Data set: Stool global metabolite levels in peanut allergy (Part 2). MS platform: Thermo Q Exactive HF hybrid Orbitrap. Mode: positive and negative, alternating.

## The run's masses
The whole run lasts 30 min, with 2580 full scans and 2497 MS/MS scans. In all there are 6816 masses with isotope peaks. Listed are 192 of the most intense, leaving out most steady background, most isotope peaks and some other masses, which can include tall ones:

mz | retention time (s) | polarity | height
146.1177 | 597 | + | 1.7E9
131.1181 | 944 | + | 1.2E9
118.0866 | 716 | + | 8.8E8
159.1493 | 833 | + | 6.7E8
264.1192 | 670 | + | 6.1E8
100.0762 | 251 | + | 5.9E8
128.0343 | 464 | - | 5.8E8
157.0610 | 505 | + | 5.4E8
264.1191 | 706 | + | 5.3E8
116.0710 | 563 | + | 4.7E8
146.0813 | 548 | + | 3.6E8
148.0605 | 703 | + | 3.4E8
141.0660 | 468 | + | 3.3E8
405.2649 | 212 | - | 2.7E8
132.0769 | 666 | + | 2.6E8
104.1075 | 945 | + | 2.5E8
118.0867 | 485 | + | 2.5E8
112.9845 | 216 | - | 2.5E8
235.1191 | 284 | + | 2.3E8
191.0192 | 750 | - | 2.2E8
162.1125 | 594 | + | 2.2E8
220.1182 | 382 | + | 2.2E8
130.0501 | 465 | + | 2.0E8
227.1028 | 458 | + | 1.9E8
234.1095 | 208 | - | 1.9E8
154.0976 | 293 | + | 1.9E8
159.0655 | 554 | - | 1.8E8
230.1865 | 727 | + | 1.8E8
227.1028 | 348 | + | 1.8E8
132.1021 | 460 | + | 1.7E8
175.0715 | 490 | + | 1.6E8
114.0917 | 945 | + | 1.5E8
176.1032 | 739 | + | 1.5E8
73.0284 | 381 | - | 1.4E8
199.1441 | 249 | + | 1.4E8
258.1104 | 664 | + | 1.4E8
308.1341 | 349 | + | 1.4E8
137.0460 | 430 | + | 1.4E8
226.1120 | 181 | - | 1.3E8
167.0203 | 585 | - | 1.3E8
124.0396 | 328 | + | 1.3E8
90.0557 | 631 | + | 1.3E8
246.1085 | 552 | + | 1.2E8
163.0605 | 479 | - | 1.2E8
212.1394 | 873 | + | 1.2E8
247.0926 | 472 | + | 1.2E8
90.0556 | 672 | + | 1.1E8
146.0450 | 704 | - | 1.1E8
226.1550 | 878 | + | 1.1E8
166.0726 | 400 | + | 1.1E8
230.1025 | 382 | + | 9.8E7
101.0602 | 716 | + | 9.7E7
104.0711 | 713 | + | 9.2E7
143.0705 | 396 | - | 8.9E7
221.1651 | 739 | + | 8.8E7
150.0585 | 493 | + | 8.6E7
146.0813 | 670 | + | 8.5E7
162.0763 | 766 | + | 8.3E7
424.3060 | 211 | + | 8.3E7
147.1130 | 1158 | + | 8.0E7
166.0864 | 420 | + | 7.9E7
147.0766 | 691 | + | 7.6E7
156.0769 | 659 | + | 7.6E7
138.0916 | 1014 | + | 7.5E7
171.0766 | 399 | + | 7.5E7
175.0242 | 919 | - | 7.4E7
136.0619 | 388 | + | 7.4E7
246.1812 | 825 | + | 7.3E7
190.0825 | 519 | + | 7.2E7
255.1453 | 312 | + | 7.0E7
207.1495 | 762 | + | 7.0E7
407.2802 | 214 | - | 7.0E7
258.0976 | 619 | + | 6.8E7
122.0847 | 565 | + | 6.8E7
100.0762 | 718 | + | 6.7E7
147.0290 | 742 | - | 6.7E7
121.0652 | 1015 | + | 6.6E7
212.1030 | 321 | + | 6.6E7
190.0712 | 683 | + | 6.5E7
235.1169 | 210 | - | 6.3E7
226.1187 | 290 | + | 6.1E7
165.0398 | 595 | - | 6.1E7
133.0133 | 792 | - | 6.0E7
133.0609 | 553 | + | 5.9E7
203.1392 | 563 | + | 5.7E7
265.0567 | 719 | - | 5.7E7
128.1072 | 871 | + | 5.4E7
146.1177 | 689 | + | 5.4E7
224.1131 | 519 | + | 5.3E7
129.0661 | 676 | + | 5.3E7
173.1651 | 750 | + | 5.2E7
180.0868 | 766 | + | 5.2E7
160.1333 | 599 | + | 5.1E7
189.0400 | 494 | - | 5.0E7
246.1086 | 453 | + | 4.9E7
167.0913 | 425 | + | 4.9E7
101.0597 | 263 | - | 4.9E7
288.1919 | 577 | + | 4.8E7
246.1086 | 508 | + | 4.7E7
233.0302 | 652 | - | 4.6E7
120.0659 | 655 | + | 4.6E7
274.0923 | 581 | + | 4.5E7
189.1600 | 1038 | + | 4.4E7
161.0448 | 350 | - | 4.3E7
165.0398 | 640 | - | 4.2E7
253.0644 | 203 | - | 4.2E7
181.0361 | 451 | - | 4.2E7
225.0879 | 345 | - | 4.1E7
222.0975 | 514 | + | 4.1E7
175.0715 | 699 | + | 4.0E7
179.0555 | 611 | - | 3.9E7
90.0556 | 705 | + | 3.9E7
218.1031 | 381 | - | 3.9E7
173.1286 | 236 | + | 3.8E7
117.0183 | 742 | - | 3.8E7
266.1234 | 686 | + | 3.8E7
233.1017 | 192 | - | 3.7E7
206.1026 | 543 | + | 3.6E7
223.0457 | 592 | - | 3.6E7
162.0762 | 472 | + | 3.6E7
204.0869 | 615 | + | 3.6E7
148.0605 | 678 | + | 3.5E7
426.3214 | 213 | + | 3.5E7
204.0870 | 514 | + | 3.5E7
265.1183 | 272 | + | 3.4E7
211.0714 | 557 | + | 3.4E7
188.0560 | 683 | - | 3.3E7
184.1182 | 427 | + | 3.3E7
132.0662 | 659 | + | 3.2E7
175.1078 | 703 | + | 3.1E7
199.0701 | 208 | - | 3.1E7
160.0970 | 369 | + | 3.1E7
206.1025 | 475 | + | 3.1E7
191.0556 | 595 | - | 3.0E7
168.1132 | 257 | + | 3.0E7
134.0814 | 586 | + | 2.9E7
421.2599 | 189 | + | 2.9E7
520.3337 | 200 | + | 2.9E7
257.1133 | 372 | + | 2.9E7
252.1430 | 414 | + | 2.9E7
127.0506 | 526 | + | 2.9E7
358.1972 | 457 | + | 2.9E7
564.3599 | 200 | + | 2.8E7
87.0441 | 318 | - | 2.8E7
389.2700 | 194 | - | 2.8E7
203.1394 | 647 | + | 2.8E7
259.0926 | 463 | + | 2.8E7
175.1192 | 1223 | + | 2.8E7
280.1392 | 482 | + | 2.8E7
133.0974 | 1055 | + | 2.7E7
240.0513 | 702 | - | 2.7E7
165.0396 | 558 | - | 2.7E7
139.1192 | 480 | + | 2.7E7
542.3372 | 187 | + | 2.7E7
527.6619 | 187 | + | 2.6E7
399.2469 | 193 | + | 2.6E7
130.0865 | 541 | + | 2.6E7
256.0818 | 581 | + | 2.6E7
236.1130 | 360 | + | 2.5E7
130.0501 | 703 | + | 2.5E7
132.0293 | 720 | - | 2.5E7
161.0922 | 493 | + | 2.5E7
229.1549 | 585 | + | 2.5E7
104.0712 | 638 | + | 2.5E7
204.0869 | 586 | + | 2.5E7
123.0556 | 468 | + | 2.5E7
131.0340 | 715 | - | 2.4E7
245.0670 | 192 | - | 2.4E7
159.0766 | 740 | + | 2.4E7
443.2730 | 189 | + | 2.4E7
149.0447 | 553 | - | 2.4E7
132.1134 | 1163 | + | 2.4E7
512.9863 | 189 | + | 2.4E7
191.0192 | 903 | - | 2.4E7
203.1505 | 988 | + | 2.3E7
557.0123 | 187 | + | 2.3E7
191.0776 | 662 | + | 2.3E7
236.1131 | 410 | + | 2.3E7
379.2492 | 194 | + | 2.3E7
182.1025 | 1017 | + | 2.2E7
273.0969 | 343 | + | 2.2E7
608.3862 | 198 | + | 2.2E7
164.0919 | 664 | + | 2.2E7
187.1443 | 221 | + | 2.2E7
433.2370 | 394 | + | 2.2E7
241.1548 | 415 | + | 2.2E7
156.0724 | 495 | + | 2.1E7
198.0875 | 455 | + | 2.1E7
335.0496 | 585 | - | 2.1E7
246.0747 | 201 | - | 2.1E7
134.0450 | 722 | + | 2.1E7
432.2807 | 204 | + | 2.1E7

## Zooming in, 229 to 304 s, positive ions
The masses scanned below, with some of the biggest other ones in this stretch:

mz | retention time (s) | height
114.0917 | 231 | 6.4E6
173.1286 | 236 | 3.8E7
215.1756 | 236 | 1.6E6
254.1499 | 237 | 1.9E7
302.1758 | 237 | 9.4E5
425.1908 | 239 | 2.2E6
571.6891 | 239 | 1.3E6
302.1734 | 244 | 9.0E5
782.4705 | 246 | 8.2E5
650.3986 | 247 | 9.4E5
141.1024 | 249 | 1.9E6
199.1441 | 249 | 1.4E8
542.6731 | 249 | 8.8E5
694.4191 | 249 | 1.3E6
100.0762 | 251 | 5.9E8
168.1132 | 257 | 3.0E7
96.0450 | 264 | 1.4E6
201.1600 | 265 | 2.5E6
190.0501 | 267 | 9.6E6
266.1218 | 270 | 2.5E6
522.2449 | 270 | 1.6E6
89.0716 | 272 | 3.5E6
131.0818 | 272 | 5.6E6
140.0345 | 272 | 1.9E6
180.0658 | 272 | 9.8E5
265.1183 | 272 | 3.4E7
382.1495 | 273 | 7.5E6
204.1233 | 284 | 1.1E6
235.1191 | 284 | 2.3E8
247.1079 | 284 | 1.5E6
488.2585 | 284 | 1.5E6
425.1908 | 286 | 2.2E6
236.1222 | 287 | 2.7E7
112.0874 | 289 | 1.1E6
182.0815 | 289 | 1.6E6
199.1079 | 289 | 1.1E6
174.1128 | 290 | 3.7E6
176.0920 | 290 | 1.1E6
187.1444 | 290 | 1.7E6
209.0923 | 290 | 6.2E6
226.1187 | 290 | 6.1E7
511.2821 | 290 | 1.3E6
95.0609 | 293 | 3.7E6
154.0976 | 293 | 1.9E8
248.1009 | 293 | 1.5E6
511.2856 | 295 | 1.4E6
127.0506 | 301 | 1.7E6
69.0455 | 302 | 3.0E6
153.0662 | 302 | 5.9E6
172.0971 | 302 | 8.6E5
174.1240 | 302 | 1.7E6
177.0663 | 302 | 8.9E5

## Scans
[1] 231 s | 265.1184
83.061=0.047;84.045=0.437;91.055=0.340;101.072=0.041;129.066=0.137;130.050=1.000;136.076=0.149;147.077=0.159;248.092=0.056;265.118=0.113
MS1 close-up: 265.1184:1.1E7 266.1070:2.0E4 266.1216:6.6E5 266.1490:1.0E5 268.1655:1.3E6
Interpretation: Neutral formula C13H16N2O4 ([M+H]+); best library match Phenylacetylglutamine, SMILES NC(=O)CCC(NC(=O)Cc1ccccc1)C(=O)O.
Assigned peaks:
- m/z 83.061 C4H7N2+
- m/z 84.045 C4H6NO+
- m/z 91.055 C7H7+ benzyl/tropylium
- m/z 101.072 C4H9N2O+
- m/z 129.066 C5H9N2O2+
- m/z 130.050 C5H8NO3+
- m/z 136.076 C8H10NO+
- m/z 147.077 C5H11N2O3+
- m/z 248.092 C13H14NO4+ (loss of NH3)
- m/z 265.118 precursor

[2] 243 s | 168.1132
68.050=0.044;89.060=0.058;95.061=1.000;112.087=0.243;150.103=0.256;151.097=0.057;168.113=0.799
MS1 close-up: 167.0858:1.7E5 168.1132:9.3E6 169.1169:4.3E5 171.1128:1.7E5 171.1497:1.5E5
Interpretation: Ion C8H14N3O+, likely [M+H]+ of C8H13N3O; structure open. Confidence 0.96. Class: Azoles.
Ranked candidates for C8H13N3O [M+H]+:
- 0.09 N-[2-(1H-imidazol-5-yl)ethyl]propanamide, CCC(=O)NCCc1cnc[nH]1 (in silico)
- 0.04 CC(=O)N(C)CCc1c[nH]cn1 (in silico)
- 0.87 not listed
Assigned peaks:
- m/z 68.050 C4H6N+
- m/z 95.061 C5H7N2+ (loss of C3H7NO)
- m/z 112.087 C5H10N3+ (loss of C3H4O)
- m/z 150.103 C8H12N3+ (loss of H2O)
- m/z 168.113 precursor

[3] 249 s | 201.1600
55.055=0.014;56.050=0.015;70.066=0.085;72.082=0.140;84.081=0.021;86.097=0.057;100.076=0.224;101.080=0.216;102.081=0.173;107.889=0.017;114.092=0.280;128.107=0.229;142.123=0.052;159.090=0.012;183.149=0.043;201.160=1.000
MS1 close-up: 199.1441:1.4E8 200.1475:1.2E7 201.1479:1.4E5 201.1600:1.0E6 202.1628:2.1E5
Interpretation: Ion C10H21N2O2+, likely [M+H]+ of C10H20N2O2; structure open. Confidence 0.71.
Assigned peaks:
- m/z 55.055 C4H7+
- m/z 56.050 C3H6N+
- m/z 70.066 C4H8N+
- m/z 72.082 C4H10N+
- m/z 84.081 C5H10N+
- m/z 86.097 C5H12N+
- m/z 100.076 C5H10NO+
- m/z 114.092 C6H12NO+ (loss of C4H9NO)
- m/z 128.107 C7H14NO+ (loss of C3H7NO)
- m/z 142.123 C8H16NO+ (loss of C2H5NO)
- m/z 183.149 C10H19N2O+ (loss of H2O)
- m/z 201.160 precursor

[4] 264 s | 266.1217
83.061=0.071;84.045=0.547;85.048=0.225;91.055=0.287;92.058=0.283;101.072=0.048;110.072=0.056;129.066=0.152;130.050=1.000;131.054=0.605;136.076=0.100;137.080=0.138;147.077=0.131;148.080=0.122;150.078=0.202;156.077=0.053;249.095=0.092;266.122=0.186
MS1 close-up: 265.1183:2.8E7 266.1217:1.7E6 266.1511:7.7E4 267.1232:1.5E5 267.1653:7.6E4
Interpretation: [M+H]+ of C13H16N2O4, probably Phenylacetylglutamine, NC(=O)CCC(NC(=O)Cc1ccccc1)C(=O)O. What was isolated is the M+1 isotope of that ion. Confidence 0.89.

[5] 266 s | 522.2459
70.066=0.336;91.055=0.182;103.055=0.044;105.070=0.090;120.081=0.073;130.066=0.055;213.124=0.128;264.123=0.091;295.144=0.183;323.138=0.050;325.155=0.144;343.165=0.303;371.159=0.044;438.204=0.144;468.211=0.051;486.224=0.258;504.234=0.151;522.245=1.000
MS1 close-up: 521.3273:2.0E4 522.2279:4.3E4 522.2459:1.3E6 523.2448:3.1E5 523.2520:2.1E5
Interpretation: Ion C25H36N3O9+, likely [M+H]+ of C25H35N3O9; structure open. Confidence 0.88. Class: Carboxylic acids and derivatives.
Ranked candidates for C25H35N3O9 [M+H]+:
- 0.14 O=C(CNC(Cc1ccccc1)C(=O)N1CCCC1C(=O)N1CCCC1C(=O)O)C(O)C(O)C(O)CO (in silico)
- 0.04 O=C(O)C1CCCN1C(=O)C1CCCN1C(=O)C(Cc1ccccc1)NCC1(O)OC(CO)C(O)C1O (in silico)
- 0.82 not listed
Assigned peaks:
- m/z 70.066 C4H8N+
- m/z 91.055 C7H7+
- m/z 103.055 C8H7+
- m/z 105.070 C8H9+
- m/z 120.081 C8H10N+
- m/z 130.066 C9H8N+
- m/z 213.124 C10H17N2O3+
- m/z 264.123 C14H18NO4+
- m/z 295.144 C18H19N2O2+
- m/z 323.138 C16H21NO6+•
- m/z 325.155 C19H21N2O3+
- m/z 343.165 C19H23N2O4+
- m/z 438.204 C24H28N3O5+
- m/z 486.224 C25H32N3O7+ (loss of 2 H2O)
- m/z 504.234 C25H34N3O8+ (loss of H2O)
- m/z 522.245 precursor

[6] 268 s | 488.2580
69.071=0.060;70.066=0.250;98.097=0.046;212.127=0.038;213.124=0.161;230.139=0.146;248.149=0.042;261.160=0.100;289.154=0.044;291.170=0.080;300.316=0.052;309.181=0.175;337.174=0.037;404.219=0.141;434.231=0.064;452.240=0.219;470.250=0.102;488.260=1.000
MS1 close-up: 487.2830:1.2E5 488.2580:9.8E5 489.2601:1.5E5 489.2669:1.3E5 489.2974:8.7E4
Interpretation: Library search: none. Candidate ion formulas, none certain: C22H38N3O9+ 0.18; C26H38N3O4S+ 0.16. Neutral losses: H2O to 470.250, 2 H2O to 452.240. Fragments with one fitting formula: 98.097 C6H12N+, 70.066 C4H8N+, 69.071 C5H9+. Possible markers: 70.066 (proline immonium).

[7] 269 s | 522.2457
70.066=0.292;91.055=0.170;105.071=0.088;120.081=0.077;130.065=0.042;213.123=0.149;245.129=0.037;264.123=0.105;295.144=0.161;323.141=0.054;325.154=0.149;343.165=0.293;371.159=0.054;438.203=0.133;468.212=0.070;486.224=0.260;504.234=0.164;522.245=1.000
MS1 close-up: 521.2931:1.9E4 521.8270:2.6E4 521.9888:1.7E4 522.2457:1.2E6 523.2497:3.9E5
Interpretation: Ion C25H36N3O9+, likely [M+H]+ of C25H35N3O9; structure open. Confidence 0.89. Class: Carboxylic acids and derivatives.
Ranked candidates for C25H35N3O9 [M+H]+:
- 0.14 O=C(CNC(Cc1ccccc1)C(=O)N1CCCC1C(=O)N1CCCC1C(=O)O)C(O)C(O)C(O)CO (in silico)
- 0.04 O=C(O)C1CCCN1C(=O)C1CCCN1C(=O)C(Cc1ccccc1)NCC1(O)OC(CO)C(O)C1O (in silico)
- 0.82 not listed
Assigned peaks:
- m/z 70.066 C4H8N+
- m/z 91.055 C7H7+
- m/z 105.071 C8H9+
- m/z 120.081 C8H10N+
- m/z 130.065 C9H8N+
- m/z 213.123 C10H17N2O3+
- m/z 245.129 C14H17N2O2+
- m/z 264.123 C14H18NO4+
- m/z 295.144 C18H19N2O2+
- m/z 325.154 C19H21N2O3+
- m/z 343.165 C19H23N2O4+
- m/z 371.159 C20H23N2O5+
- m/z 438.203 C24H28N3O5+
- m/z 468.212 C25H30N3O6+ (loss of 3 H2O)
- m/z 486.224 C25H32N3O7+ (loss of 2 H2O)
- m/z 504.234 C25H34N3O8+ (loss of H2O)
- m/z 522.245 precursor

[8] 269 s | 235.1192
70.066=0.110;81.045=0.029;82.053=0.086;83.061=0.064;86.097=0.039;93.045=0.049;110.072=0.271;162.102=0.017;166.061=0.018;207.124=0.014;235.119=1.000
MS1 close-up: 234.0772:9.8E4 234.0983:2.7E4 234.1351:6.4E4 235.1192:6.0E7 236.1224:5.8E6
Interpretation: Cyclo(his-pro), C11H14N4O2, [M+H]+, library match (level 2). SMILES O=C1NC(Cc2cnc[nH]2)C(=O)N2CCCC12.
Assigned peaks:
- m/z 70.066 C4H8N+ pyrrolinium (proline/pyrrolidine immonium)
- m/z 81.045 C4H5N2+
- m/z 83.061 C4H7N2+
- m/z 93.045 C5H5N2+
- m/z 110.072 C5H8N3+ histidine immonium
- m/z 162.102 C9H12N3+ (loss of C2H3NO2)
- m/z 166.061 C7H8N3O2+ (loss of C4H7N)
- m/z 207.124 C10H15N4O+ (loss of CO)
- m/z 235.119 precursor

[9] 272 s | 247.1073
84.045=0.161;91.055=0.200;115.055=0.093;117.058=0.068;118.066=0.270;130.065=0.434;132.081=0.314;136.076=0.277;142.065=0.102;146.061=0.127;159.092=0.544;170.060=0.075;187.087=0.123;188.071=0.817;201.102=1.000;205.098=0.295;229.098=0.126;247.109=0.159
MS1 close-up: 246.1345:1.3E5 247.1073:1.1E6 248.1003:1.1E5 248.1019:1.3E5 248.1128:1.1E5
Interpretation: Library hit: N-Acetyltryptophan; C13H14N2O3; [M+H]+; CC(=O)NC(Cc1c[nH]c2ccccc12)C(=O)O. Belongs to Organic acids and derivatives > Carboxylic acids and derivatives.
Assigned peaks:
- m/z 91.055 C7H7+
- m/z 115.055 C9H7+
- m/z 118.066 C8H8N+
- m/z 130.065 C9H8N+ indolylmethyl (quinolinium)
- m/z 132.081 C9H10N+
- m/z 142.065 C10H8N+
- m/z 146.061 C9H8NO+
- m/z 159.092 C10H11N2+ tryptophan immonium
- m/z 170.060 C11H8NO+ (loss of C2H7NO2)
- m/z 187.087 C11H11N2O+ (loss of C2H4O2)
- m/z 188.071 C11H10NO2+ (loss of C2H5NO)
- m/z 201.102 C12H13N2O+ (loss of CH2O2)
- m/z 205.098 C11H13N2O2+ (loss of C2H2O)
- m/z 229.098 C13H13N2O2+ (loss of H2O)
- m/z 247.109 precursor

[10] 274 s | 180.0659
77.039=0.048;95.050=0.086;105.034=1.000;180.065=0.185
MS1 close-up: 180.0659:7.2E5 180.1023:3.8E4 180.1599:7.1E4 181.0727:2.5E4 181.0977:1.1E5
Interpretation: Composition C9H10NO3+; not identified further. Confidence 1.00. Class: Benzene and substituted derivatives.
Assigned peaks:
- m/z 77.039 C6H5+
- m/z 95.050 C6H7O+ (loss of C3H3NO2)
- m/z 105.034 C7H5O+ (loss of C2H5NO2)
- m/z 180.065 precursor

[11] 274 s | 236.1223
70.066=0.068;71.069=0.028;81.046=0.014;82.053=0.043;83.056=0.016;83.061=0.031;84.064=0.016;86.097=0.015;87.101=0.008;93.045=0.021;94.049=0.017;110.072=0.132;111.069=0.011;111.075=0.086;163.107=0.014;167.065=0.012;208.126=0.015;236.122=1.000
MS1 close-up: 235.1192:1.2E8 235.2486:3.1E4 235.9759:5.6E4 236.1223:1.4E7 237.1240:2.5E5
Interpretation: [M+H]+ of C11H14N4O2, probably Cyclo(his-pro), O=C1C(Cc2cnc[nH]2)N=C(O)C2CCCN12. What was isolated is the M+1 isotope of that ion. Confidence 0.81.

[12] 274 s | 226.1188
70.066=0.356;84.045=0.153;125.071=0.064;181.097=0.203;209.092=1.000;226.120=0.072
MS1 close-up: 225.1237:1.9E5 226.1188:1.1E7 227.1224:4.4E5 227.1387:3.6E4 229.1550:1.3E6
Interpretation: Ion C10H16N3O3+, likely [M+H]+ of C10H15N3O3; structure open. Confidence 0.87. Class: Carboxylic acids and derivatives.
Ranked candidates for C10H15N3O3 [M+H]+:
- 0.20 NC(=O)CCC1NC(=O)C2CCCN2C1=O (in silico)
- 0.04 NC(=O)C1CCC(=O)N2CCCC2C(=O)N1
- 0.03 NC(=O)C1CCCN1C(=O)C1CCC(=O)N1
- 0.73 not listed
Assigned peaks:
- m/z 70.066 C4H8N+
- m/z 84.045 C4H6NO+
- m/z 125.071 C6H9N2O+
- m/z 181.097 C9H13N2O2+ (loss of CH3NO)
- m/z 209.092 C10H13N2O3+ (loss of NH3)
- m/z 226.120 precursor

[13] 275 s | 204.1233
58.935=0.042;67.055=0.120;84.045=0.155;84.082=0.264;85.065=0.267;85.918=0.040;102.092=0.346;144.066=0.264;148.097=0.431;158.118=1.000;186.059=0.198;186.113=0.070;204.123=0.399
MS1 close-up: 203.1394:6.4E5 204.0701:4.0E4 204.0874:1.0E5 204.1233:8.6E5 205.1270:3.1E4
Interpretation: Composition C9H18NO4+; not identified further. Confidence 1.00.
Assigned peaks:
- m/z 67.055 C5H7+
- m/z 84.045 C4H6NO+
- m/z 84.082 C5H10N+
- m/z 85.065 C5H9O+
- m/z 102.092 C5H12NO+
- m/z 144.066 C6H10NO3+ (loss of C3H8O)
- m/z 148.097 C6H14NO3+ (loss of C3H4O)
- m/z 158.118 C8H16NO2+ (loss of CH2O2)
- m/z 186.113 C9H16NO3+ (loss of H2O)
- m/z 204.123 precursor

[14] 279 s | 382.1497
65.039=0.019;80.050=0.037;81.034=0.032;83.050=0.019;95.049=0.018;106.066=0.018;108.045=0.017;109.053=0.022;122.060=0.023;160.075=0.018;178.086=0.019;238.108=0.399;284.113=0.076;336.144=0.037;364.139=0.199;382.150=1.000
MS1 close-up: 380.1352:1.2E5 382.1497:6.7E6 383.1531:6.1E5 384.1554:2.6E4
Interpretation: Ion C18H24NO8+, likely [M+H]+ of C18H23NO8; structure open. Confidence 0.71.
Assigned peaks:
- m/z 65.039 C5H5+
- m/z 80.050 C5H6N+
- m/z 81.034 C5H5O+
- m/z 83.050 C5H7O+
- m/z 95.049 C6H7O+
- m/z 106.066 C7H8N+
- m/z 108.045 C6H6NO+
- m/z 122.060 C7H8NO+
- m/z 160.075 C10H10NO+
- m/z 178.086 C10H12NO2+
- m/z 238.108 C12H16NO4+
- m/z 284.113 C13H18NO6+ (loss of C5H6O2)
- m/z 336.144 C17H22NO6+ (loss of CH2O2)
- m/z 364.139 C18H22NO7+ (loss of H2O)
- m/z 382.150 precursor

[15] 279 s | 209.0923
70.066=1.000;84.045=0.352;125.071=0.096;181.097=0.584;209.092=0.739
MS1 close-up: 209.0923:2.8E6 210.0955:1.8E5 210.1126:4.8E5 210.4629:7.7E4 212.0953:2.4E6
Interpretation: Comes out with scan 12, and together they fit one molecule, C10H15N3O3, as [M+H]+ there and [M+H-NH3]+ here. So this ion is probably C10H13N2O3+.
Ranked candidates:
- 0.21 1,7-diazatricyclo[7.3.0.03,7]dodecane-2,6,8-trione, O=C1C2CCC(=O)N2C(=O)C2CCCN12 as [M+H]+
- 0.10 Cyclo(Pro-Glu), O=C(O)CCC1NC(=O)C2CCCN2C1=O as [M+H-H2O]+
- 0.06 PyroGlu-Pro, O=C1CCC(C(=O)N2CCCC2C(=O)O)N1 as [M+H-H2O]+
- 0.63 not listed
Assigned peaks:
- m/z 70.066 C4H8N+
- m/z 84.045 C4H6NO+
- m/z 125.071 C6H9N2O+ (loss of C4H4O2)
- m/z 181.097 C9H13N2O2+ (loss of CO)
- m/z 209.092 precursor

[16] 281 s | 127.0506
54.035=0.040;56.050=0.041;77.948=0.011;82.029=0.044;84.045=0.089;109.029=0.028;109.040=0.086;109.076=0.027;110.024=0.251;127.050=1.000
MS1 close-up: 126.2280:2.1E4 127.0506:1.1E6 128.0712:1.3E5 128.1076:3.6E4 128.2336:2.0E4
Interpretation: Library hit: Thymine; C5H6N2O2; [M+H]+; Cc1cnc(O)nc1O. Class: Organoheterocyclic compounds / Diazines.
Assigned peaks:
- m/z 54.035 C3H4N+ (loss of C2H3NO2)
- m/z 56.050 C3H6N+ (loss of C2HNO2)
- m/z 82.029 C4H4NO+ (loss of CH3NO)
- m/z 84.045 C4H6NO+ (loss of HNCO)
- m/z 109.040 C5H5N2O+ (loss of H2O)
- m/z 110.024 C5H4NO2+ (loss of NH3)
- m/z 127.050 precursor

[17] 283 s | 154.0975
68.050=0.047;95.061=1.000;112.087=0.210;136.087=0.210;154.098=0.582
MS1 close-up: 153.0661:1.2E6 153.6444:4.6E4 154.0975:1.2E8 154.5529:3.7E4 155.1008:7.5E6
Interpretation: [M+H]+ of N-Acetylhistamine (C7H11N3O); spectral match. CC(O)=NCCc1cnc[nH]1.
Assigned peaks:
- m/z 68.050 C4H6N+ (loss of C3H6N2O)
- m/z 95.061 C5H7N2+ (loss of C2H5NO)
- m/z 112.087 C5H10N3+ (loss of C2H2O)
- m/z 136.087 C7H10N3+ (loss of H2O)
- m/z 154.098 precursor

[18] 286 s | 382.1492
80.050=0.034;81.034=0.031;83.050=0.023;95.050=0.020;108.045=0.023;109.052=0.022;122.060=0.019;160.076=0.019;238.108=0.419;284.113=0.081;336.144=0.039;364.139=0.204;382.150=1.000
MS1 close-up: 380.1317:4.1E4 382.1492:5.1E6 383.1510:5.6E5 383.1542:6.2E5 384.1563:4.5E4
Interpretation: Ion C18H24NO8+, likely [M+H]+ of C18H23NO8; structure open. Confidence 0.72.
Assigned peaks:
- m/z 80.050 C5H6N+
- m/z 81.034 C5H5O+
- m/z 83.050 C5H7O+
- m/z 95.050 C6H7O+
- m/z 108.045 C6H6NO+
- m/z 122.060 C7H8NO+
- m/z 160.076 C10H10NO+
- m/z 238.108 C12H16NO4+
- m/z 284.113 C13H18NO6+ (loss of C5H6O2)
- m/z 336.144 C17H22NO6+ (loss of CH2O2)
- m/z 364.139 C18H22NO7+ (loss of H2O)
- m/z 382.150 precursor

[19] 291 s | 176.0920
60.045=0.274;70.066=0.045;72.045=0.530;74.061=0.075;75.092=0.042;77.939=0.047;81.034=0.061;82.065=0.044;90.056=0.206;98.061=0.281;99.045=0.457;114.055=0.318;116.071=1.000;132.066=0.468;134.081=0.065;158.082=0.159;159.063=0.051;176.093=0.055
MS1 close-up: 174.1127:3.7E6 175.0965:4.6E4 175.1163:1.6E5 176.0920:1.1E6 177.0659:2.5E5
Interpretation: Composition C7H14NO4+; not identified further. Confidence 0.98.
Assigned peaks:
- m/z 60.045 C2H6NO+
- m/z 70.066 C4H8N+
- m/z 72.045 C3H6NO+
- m/z 74.061 C3H8NO+
- m/z 81.034 C5H5O+
- m/z 82.065 C5H8N+ (loss of C2H6O4)
- m/z 90.056 C3H8NO2+ (loss of C4H6O2)
- m/z 98.061 C5H8NO+ (loss of C2H6O3)
- m/z 99.045 C5H7O2+ (loss of C2H7NO2)
- m/z 114.055 C5H8NO2+ (loss of C2H6O2)
- m/z 116.071 C5H10NO2+ (loss of C2H4O2)
- m/z 132.066 C5H10NO3+ (loss of C2H4O)
- m/z 134.081 C5H12NO3+ (loss of C2H2O)
- m/z 158.082 C7H12NO3+ (loss of H2O)
- m/z 176.093 precursor

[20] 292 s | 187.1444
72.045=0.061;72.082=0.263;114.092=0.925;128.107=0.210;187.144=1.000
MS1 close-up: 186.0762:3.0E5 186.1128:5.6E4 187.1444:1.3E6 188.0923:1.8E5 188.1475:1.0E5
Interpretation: Ion C9H19N2O2+, likely [M+H]+ of C9H18N2O2; structure open. Confidence 0.94. Class: Carboxylic acids and derivatives.
Ranked candidates for C9H18N2O2 [M+H]+:
- 0.29 CC(=O)CNCCCCNC(C)=O
- 0.04 CC(=O)NCCCCNCCC=O (in silico)
- 0.03 CC(=O)NCCCCNCC1CO1 (in silico)
- 0.64 not listed
Assigned peaks:
- m/z 72.045 C3H6NO+
- m/z 72.082 C4H10N+
- m/z 114.092 C6H12NO+ (loss of C3H7NO)
- m/z 128.107 C7H14NO+ (loss of C2H5NO)
- m/z 187.144 precursor

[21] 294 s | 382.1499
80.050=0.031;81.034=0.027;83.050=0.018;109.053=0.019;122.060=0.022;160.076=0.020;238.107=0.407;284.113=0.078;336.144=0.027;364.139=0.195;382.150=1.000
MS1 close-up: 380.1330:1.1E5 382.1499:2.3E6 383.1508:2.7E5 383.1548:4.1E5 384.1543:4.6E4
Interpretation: Ion C18H24NO8+, likely [M+H]+ of C18H23NO8; structure open. Confidence 0.72.
Assigned peaks:
- m/z 80.050 C5H6N+
- m/z 81.034 C5H5O+
- m/z 83.050 C5H7O+
- m/z 122.060 C7H8NO+
- m/z 160.076 C10H10NO+
- m/z 238.107 C12H16NO4+
- m/z 284.113 C13H18NO6+ (loss of C5H6O2)
- m/z 336.144 C17H22NO6+ (loss of CH2O2)
- m/z 364.139 C18H22NO7+ (loss of H2O)
- m/z 382.150 precursor

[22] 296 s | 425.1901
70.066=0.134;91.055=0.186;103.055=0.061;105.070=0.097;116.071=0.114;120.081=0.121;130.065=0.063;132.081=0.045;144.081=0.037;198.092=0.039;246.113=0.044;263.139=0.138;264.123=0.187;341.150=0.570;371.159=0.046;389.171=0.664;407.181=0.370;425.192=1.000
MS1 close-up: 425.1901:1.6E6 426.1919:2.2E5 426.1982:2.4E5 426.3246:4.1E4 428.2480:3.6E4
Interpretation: Ion C20H29N2O8+, likely [M+H]+ of C20H28N2O8; structure open. Confidence 0.83.
Ranked candidates for C20H28N2O8 [M+H]+:
- 0.15 O=C(CNC(Cc1ccccc1)C(=O)N1CCCC1C(=O)O)C(O)C(O)C(O)CO (in silico)
- 0.06 O=C(O)C1CCCN1C(=O)C(Cc1ccccc1)NCC1(O)OC(CO)C(O)C1O (in silico)
- 0.79 not listed
Assigned peaks:
- m/z 70.066 C4H8N+
- m/z 91.055 C7H7+
- m/z 103.055 C8H7+
- m/z 105.070 C8H9+
- m/z 116.071 C5H10NO2+
- m/z 120.081 C8H10N+
- m/z 130.065 C9H8N+
- m/z 132.081 C9H10N+
- m/z 144.081 C10H10N+
- m/z 198.092 C13H12NO+
- m/z 246.113 C14H16NO3+
- m/z 263.139 C14H19N2O3+
- m/z 264.123 C14H18NO4+
- m/z 341.150 C19H21N2O4+
- m/z 371.159 C20H23N2O5+ (loss of 3 H2O)
- m/z 389.171 C20H25N2O6+ (loss of 2 H2O)
- m/z 407.181 C20H27N2O7+ (loss of H2O)
- m/z 425.192 precursor

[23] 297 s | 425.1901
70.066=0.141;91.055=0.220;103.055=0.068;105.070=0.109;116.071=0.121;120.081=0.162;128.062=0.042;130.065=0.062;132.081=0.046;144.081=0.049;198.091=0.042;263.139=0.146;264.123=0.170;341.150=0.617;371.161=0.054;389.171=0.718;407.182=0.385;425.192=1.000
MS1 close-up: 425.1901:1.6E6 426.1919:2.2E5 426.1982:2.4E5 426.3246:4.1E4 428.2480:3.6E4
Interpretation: Ion C20H29N2O8+, likely [M+H]+ of C20H28N2O8; structure open. Confidence 0.83. Class: Carboxylic acids and derivatives.
Ranked candidates for C20H28N2O8 [M+H]+:
- 0.15 O=C(CNC(Cc1ccccc1)C(=O)N1CCCC1C(=O)O)C(O)C(O)C(O)CO (in silico)
- 0.06 O=C(O)C1CCCN1C(=O)C(Cc1ccccc1)NCC1(O)OC(CO)C(O)C1O (in silico)
- 0.79 not listed
Assigned peaks:
- m/z 70.066 C4H8N+
- m/z 91.055 C7H7+
- m/z 103.055 C8H7+
- m/z 105.070 C8H9+
- m/z 116.071 C5H10NO2+
- m/z 120.081 C8H10N+
- m/z 130.065 C9H8N+
- m/z 132.081 C9H10N+
- m/z 144.081 C10H10N+
- m/z 198.091 C13H12NO+
- m/z 263.139 C14H19N2O3+
- m/z 264.123 C14H18NO4+
- m/z 341.150 C19H21N2O4+
- m/z 371.161 C20H23N2O5+ (loss of 3 H2O)
- m/z 389.171 C20H25N2O6+ (loss of 2 H2O)
- m/z 407.182 C20H27N2O7+ (loss of H2O)
- m/z 425.192 precursor

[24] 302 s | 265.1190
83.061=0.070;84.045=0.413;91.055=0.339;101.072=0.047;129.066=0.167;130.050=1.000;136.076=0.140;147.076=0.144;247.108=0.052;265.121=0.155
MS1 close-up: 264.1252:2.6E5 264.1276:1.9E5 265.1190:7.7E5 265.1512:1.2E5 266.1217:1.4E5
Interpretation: Putatively Phenylacetylglutamine (C13H16N2O4, [M+H]+): NC(=O)CCC(NC(=O)Cc1ccccc1)C(=O)O. Class: Organic acids and derivatives > Carboxylic acids and derivatives.
Assigned peaks:
- m/z 83.061 C4H7N2+
- m/z 84.045 C4H6NO+
- m/z 91.055 C7H7+ benzyl/tropylium
- m/z 101.072 C4H9N2O+
- m/z 129.066 C5H9N2O2+
- m/z 130.050 C5H8NO3+
- m/z 136.076 C8H10NO+
- m/z 147.076 C5H11N2O3+
- m/z 247.108 C13H15N2O3+ (loss of H2O)
- m/z 265.121 precursor

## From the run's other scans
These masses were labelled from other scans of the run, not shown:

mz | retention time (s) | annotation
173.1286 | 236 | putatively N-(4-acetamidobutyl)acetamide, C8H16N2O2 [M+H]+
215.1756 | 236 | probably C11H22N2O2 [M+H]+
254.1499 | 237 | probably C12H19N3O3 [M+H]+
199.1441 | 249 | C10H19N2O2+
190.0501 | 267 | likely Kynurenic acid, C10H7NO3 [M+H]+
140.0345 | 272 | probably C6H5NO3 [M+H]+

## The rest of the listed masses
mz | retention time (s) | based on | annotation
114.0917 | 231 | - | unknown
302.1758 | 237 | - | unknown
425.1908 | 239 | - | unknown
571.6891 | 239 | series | probably a PEG-type polymer or detergent, in a series 44.026 Da apart in neutral mass
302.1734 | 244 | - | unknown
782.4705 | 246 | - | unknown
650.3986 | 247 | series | probably a PEG-type polymer or detergent, in a series 44.026 Da apart in neutral mass
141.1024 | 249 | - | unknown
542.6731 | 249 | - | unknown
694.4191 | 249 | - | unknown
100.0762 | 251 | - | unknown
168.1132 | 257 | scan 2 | probably C8H13N3O [M+H]+
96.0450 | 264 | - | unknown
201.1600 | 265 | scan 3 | probably C10H20N2O2 [M+H]+
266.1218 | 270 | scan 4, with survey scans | probably an isotope peak of 265.1183
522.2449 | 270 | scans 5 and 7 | probably C25H35N3O9 [M+H]+
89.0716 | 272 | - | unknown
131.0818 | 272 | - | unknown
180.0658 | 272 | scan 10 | C9H10NO3+
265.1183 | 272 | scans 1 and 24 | putatively Phenylacetylglutamine, C13H16N2O4 [M+H]+
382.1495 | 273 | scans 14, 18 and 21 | probably C18H23NO8 [M+H]+
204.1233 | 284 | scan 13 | C9H18NO4+
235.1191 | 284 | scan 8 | putatively Cyclo(his-pro), C11H14N4O2 [M+H]+
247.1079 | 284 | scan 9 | putatively N-Acetyltryptophan, C13H14N2O3 [M+H]+
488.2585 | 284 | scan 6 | unknown
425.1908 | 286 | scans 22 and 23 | probably C20H28N2O8 [M+H]+
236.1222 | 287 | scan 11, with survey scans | probably an isotope peak of 235.1191
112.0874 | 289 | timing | probably an in-source fragment of the molecule that gives 154.0976 (putatively N-Acetylhistamine)
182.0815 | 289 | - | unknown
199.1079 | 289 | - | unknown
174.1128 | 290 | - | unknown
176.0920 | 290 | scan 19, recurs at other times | C7H14NO4+ (perhaps background, or a peak's tail)
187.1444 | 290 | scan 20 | probably C9H18N2O2 [M+H]+
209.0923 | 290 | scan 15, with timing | probably [M+H-NH3]+ of the molecule that gives 226.1187 (C10H15N3O3)
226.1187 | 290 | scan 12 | probably C10H15N3O3 [M+H]+
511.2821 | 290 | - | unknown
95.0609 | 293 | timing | probably an in-source fragment of the molecule that gives 154.0976 (putatively N-Acetylhistamine)
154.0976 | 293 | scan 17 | putatively N-Acetylhistamine, C7H11N3O [M+H]+
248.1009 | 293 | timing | probably [M+Na]+ of the molecule that gives 226.1187 (C10H15N3O3)
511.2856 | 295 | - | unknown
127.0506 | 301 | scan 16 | putatively Thymine, C5H6N2O2 [M+H]+
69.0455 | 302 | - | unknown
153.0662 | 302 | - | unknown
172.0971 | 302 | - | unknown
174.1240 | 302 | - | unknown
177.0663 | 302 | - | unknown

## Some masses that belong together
- At 290 s, 3 masses probably come from one molecule, C10H15N3O3: 226.1187 [M+H]+, 248.1009 [M+Na]+ and 209.0923 [M+H-NH3]+.
- At 293 s, 3 masses probably come from one molecule, putatively N-Acetylhistamine (C7H11N3O): 154.0976 [M+H]+, 95.0609 fragment and 112.0874 fragment.